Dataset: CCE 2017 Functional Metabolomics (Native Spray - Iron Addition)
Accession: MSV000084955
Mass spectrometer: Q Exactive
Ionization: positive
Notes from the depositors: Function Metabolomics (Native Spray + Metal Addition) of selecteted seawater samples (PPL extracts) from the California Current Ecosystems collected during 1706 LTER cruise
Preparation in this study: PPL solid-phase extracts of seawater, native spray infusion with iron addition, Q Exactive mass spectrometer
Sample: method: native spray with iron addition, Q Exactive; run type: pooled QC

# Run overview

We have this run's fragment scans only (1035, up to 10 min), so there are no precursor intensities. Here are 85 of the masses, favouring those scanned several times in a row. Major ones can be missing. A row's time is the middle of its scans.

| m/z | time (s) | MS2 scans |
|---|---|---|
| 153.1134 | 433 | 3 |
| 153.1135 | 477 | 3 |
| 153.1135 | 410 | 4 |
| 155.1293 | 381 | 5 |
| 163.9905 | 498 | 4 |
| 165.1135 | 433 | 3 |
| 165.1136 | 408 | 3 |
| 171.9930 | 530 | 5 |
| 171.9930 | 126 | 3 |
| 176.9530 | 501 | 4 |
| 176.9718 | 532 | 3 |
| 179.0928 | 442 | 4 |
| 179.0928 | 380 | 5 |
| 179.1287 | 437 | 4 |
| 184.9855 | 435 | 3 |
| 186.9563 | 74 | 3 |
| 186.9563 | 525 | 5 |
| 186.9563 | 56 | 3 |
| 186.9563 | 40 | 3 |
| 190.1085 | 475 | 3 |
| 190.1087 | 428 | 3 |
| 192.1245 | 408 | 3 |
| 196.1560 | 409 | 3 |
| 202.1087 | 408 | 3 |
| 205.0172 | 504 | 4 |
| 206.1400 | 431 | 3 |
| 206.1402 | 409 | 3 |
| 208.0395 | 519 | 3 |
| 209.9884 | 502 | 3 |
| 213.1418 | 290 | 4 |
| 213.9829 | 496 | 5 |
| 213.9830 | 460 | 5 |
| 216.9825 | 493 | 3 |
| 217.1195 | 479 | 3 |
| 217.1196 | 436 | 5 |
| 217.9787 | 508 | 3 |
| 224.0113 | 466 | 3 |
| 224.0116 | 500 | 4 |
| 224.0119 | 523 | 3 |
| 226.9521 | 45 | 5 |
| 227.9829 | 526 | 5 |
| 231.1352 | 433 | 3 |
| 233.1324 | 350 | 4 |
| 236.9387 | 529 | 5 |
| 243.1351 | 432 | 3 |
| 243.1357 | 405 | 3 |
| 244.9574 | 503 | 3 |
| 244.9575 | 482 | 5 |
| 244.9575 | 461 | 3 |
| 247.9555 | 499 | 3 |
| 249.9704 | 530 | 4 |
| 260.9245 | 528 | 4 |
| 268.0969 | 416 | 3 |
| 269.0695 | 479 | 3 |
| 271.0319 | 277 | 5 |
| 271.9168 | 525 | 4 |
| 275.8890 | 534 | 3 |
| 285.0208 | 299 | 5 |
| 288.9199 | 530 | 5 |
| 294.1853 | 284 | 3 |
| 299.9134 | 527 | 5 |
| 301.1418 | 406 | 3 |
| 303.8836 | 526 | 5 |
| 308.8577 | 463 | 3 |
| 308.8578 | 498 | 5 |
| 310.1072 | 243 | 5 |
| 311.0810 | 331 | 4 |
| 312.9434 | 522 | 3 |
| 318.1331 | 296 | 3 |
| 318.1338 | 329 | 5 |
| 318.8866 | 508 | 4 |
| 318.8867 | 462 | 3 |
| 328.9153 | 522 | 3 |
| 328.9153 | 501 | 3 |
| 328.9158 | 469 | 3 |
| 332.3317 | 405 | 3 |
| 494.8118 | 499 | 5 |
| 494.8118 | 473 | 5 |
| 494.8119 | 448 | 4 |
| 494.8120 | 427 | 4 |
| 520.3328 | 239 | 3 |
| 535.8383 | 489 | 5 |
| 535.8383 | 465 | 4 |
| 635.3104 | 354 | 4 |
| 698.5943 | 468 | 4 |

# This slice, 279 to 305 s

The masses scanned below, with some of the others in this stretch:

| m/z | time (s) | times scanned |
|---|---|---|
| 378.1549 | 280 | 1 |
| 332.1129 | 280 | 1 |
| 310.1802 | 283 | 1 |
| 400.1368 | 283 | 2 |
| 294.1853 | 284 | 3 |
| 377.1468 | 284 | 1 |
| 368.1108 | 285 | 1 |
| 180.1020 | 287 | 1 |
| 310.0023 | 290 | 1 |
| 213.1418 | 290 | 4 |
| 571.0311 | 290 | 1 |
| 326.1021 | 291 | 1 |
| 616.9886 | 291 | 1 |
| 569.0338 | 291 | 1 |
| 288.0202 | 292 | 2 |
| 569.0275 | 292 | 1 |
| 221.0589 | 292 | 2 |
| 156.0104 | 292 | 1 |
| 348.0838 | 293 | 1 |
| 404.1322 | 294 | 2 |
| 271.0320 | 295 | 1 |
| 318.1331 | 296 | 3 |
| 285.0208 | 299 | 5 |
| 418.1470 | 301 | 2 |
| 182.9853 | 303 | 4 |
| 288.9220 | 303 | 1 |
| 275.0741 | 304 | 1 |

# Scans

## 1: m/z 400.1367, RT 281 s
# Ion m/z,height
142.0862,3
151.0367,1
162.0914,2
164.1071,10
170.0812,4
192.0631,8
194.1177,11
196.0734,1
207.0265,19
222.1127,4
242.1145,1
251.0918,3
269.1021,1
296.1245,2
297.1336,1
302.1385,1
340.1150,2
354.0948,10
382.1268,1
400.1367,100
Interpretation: Ion formula probably C19H23NNaO7+. Another ion of the same compound would help confirm this. Estimated probability 0.74.
Peaks:
  m/z 400.1367 C19H23NNaO7+ precursor
  m/z 382.1268 C19H21NNaO6+ (loss of H2O)
  m/z 354.0948 C17H17NNaO6+ (loss of C2H6O)
  m/z 302.1385 C17H20NO4+ (loss of C2H3NaO3)
  m/z 297.1336 C15H21O6+ (loss of C4H2NNaO)
  m/z 269.1021 C13H17O6+ (loss of C6H6NNaO)
  m/z 251.0918 C13H15O5+ (loss of C6H8NNaO2)
  m/z 222.1127 C12H16NO3+ (loss of C7H7NaO4)
  m/z 207.0265 C8H8NaO5+ (loss of C11H15NO2)
  m/z 196.0734 C11H11NNaO+
  m/z 194.1177 C11H16NO2+
  m/z 192.0631 C8H11NNaO3+
  m/z 170.0812 C8H12NO3+
  m/z 164.1071 C10H14NO+
  m/z 162.0914 C10H12NO+
  m/z 151.0367 C6H8NaO3+
  m/z 142.0862 C7H12NO2+

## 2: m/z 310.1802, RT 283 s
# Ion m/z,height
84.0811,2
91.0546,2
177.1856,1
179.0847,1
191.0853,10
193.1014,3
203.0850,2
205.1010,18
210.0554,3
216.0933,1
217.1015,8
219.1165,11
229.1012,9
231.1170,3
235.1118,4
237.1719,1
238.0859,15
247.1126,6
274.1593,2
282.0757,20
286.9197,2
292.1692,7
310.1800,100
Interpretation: Composition C20H24NO2+; not identified further. Estimated probability 1.00.
Peaks:
  m/z 310.1800 C20H24NO2+ precursor
  m/z 292.1692 C20H22NO+ (loss of H2O)
  m/z 274.1593 C20H20N+ (loss of 2 H2O)
  m/z 247.1126 C18H15O+
  m/z 238.0859 C15H12NO2+ (loss of C5H12)
  m/z 235.1118 C17H15O+ (loss of C3H9NO)
  m/z 231.1170 C18H15+
  m/z 229.1012 C18H13+
  m/z 219.1165 C17H15+ (loss of C3H9NO2)
  m/z 217.1015 C17H13+
  m/z 210.0554 C13H8NO2+ (loss of C7H16)
  m/z 205.1010 C16H13+ (loss of C4H11NO2)
  m/z 193.1014 C15H13+ (loss of C5H11NO2)
  m/z 191.0853 C15H11+ (loss of C5H13NO2)
  m/z 91.0546 C7H7+
  m/z 84.0811 C5H10N+

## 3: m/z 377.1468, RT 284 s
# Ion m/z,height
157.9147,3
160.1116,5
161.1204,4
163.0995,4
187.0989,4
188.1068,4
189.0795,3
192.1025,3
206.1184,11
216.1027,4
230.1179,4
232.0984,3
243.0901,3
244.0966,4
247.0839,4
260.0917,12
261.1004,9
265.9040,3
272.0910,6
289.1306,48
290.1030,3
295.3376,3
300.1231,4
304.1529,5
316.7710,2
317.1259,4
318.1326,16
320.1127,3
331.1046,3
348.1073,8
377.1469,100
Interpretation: Likely metal adduct ion. Estimated probability 0.53.

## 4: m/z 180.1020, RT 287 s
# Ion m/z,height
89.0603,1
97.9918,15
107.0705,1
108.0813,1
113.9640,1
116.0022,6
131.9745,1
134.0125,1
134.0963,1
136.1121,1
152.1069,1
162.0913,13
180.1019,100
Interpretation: Ion formula probably C10H14NO2+.

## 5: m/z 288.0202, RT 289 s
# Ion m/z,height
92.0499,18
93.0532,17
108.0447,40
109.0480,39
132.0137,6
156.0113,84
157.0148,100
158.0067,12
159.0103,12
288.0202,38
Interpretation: Composition C10H11ClN3O3S+; not identified further. Estimated probability 0.94.
Peaks:
  m/z 288.0202 C10H11ClN3O3S+ precursor
  m/z 156.0113 C6H6NO2S+ (loss of C4H5ClN2O)
  m/z 108.0447 C6H6NO+ (loss of C4H5ClN2O2S)
  m/z 92.0499 C6H6N+ (loss of C4H5ClN2O3S)

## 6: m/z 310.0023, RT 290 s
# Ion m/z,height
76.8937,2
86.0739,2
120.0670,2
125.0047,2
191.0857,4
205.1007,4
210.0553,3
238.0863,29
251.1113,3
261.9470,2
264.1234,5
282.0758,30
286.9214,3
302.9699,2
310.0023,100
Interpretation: Composition C10H10ClN3NaO3S+; not identified further. Another ion of the same compound would help confirm this.

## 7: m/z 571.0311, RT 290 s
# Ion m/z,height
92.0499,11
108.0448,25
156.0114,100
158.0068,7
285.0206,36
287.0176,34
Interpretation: Ion formula probably C20H19Cl2N8O4S2+. What was isolated is the M+2 isotope of that ion. Estimated probability 0.86.

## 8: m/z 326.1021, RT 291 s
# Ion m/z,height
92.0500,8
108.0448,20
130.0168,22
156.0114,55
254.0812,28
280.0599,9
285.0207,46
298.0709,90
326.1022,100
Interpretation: Mass differences fit C2H4 to 298.0709, C2H6O to 280.0599. Small ions: 108.0448 C6H6NO+, 92.0500 C6H6N+. No confident formula. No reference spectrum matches.

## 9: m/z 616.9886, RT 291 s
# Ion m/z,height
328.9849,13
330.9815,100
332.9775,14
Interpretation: Likely inorganic or metal-containing ion. Estimated probability 0.65.

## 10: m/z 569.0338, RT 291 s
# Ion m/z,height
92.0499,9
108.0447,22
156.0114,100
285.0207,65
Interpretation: Composition C20H19Cl2N8O4S2+; not identified further. Estimated probability 1.00.
Peaks:
  m/z 108.0447 C6H6NO+
  m/z 92.0499 C6H6N+

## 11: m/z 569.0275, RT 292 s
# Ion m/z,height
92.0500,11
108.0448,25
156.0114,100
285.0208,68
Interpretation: Small ions: 108.0448 C6H6NO+, 92.0500 C6H6N+. No confident formula. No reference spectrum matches.

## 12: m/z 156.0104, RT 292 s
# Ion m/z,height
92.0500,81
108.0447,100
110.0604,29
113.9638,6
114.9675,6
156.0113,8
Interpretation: Small ions: 108.0447 C6H6NO+, 92.0500 C6H6N+. No confident formula. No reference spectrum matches.

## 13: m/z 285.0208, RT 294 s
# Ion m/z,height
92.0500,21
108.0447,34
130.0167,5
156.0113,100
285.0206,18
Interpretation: [M+H]+, C10H9ClN4O2S, Nc1ccc(S(=O)(=O)Nc2ccc(Cl)nn2)cc1, Sulfachloropyridazine [level 2].
Peaks:
  m/z 285.0206 C10H10ClN4O2S+ precursor
  m/z 156.0113 C6H6NO2S+ (piece *S(=O)(=O)c1ccc(N)cc1)
  m/z 130.0167 C4H5ClN3+ (piece *Nc1ccc(Cl)nn1)
  m/z 108.0447 C6H6NO+ (loss of C4H4ClN3OS)
  m/z 92.0500 C6H6N+ (piece *c1ccc(N)cc1)

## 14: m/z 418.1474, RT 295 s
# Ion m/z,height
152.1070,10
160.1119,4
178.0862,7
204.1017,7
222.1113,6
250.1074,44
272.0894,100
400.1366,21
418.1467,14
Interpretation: C19H25NNaO8+ fits the precursor's mass; [M+Na]+ of C19H25NO8. Structure not assigned.
Peaks:
  m/z 418.1467 C19H25NNaO8+ precursor
  m/z 400.1366 C19H23NNaO7+ (loss of H2O)
  m/z 272.0894 C13H15NNaO4+ (loss of C6H10O4)
  m/z 250.1074 C13H16NO4+ (loss of C6H9NaO4)
  m/z 222.1113 C10H17NNaO3+ (loss of C9H8O5)
  m/z 204.1017 C12H14NO2+
  m/z 178.0862 C10H12NO2+
  m/z 160.1119 C11H14N+
  m/z 152.1070 C9H14NO+

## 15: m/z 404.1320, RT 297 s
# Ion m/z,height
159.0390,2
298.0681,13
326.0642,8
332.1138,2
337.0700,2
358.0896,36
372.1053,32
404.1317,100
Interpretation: Mass differences fit CH4O to 372.1053, C2H6O to 358.0896. Tentative formulas, best first: C18H23NNaO8+ 0.56; C13H27NO11P+ 0.09. If right, neutral C18H23NO8, [M+Na]+. Under C18H23NNaO8+: assigned ions: 372.1053 C17H19NNaO7+, 358.0896 C16H17NNaO7+, 332.1138 C17H18NO6+. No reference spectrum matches.

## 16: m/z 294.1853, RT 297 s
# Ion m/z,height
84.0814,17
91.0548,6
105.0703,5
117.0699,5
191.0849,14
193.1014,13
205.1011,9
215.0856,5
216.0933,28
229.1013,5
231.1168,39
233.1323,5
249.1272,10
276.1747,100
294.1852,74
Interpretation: [M+H]+ of C20H23NO, probably E-10-Hydroxyamitriptyline, CN(C)CCC=C1c2ccccc2CC(O)c2ccccc21. Estimated probability 0.74.
Structure candidates for C20H23NO [M+H]+, most likely first:
  0.74 E-10-Hydroxyamitriptyline, CN(C)CCC=C1c2ccccc2CC(O)c2ccccc21
  0.04 CN(C)CCCC1(O)C=c2ccccc2=Cc2ccccc21
  0.04 CN(C)CCCC1(O)c2ccccc2C=Cc2ccccc21
  0.18 something else
Peaks:
  m/z 294.1852 C20H24NO+ precursor
  m/z 276.1747 C20H22N+ (loss of H2O)
  m/z 249.1272 C18H17O+ (loss of C2H7N)
  m/z 233.1323 C18H17+ (loss of C2H7NO)
  m/z 231.1168 C18H15+
  m/z 216.0933 C17H12+•
  m/z 205.1011 C16H13+ (loss of C4H11NO)
  m/z 193.1014 C15H13+ (loss of C5H11NO)
  m/z 191.0849 C15H11+ (loss of C5H13NO)
  m/z 117.0699 C9H9+ (loss of C11H15NO)
  m/z 105.0703 C8H9+ (loss of C12H15NO)
  m/z 91.0548 C7H7+ benzyl/tropylium
  m/z 84.0814 C5H10N+

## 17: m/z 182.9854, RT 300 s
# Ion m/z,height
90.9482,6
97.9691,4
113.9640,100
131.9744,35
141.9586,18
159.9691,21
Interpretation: Likely inorganic or metal-containing ion. Estimated probability 0.80.

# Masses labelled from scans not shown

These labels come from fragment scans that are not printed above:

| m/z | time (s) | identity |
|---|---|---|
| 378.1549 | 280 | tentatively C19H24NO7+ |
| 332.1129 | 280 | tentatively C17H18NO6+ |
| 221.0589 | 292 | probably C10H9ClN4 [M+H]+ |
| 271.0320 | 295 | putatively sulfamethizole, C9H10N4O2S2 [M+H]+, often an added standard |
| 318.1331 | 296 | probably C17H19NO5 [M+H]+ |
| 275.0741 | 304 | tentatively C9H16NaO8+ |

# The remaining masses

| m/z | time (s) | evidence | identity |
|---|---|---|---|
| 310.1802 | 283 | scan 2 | C20H24NO2+ |
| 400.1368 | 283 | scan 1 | tentatively C19H23NNaO7+ |
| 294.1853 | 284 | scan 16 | likely E-10-Hydroxyamitriptyline, C20H23NO [M+H]+ |
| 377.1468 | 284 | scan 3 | probably a metal adduct ion |
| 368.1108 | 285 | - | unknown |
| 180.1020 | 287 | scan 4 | tentatively C10H14NO2+ |
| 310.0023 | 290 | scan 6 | probably C10H10ClN3NaO3S+ |
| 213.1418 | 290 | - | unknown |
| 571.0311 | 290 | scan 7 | perhaps an isotope peak of C20H19Cl2N8O4S2+ |
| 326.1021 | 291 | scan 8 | unknown |
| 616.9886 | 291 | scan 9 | probably an inorganic or metal-containing ion |
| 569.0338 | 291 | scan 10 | C20H19Cl2N8O4S2+ |
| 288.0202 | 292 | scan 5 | C10H11ClN3O3S+ |
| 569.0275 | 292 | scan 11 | unknown |
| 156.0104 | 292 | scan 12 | unknown |
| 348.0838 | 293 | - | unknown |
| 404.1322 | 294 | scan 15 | unknown |
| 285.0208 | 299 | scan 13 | putatively Sulfachloropyridazine, C10H9ClN4O2S [M+H]+, often an added standard |
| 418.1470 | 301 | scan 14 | probably C19H25NO8 [M+Na]+ |
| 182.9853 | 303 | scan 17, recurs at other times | probably an inorganic or metal-containing ion (perhaps background, or a peak's tail) |
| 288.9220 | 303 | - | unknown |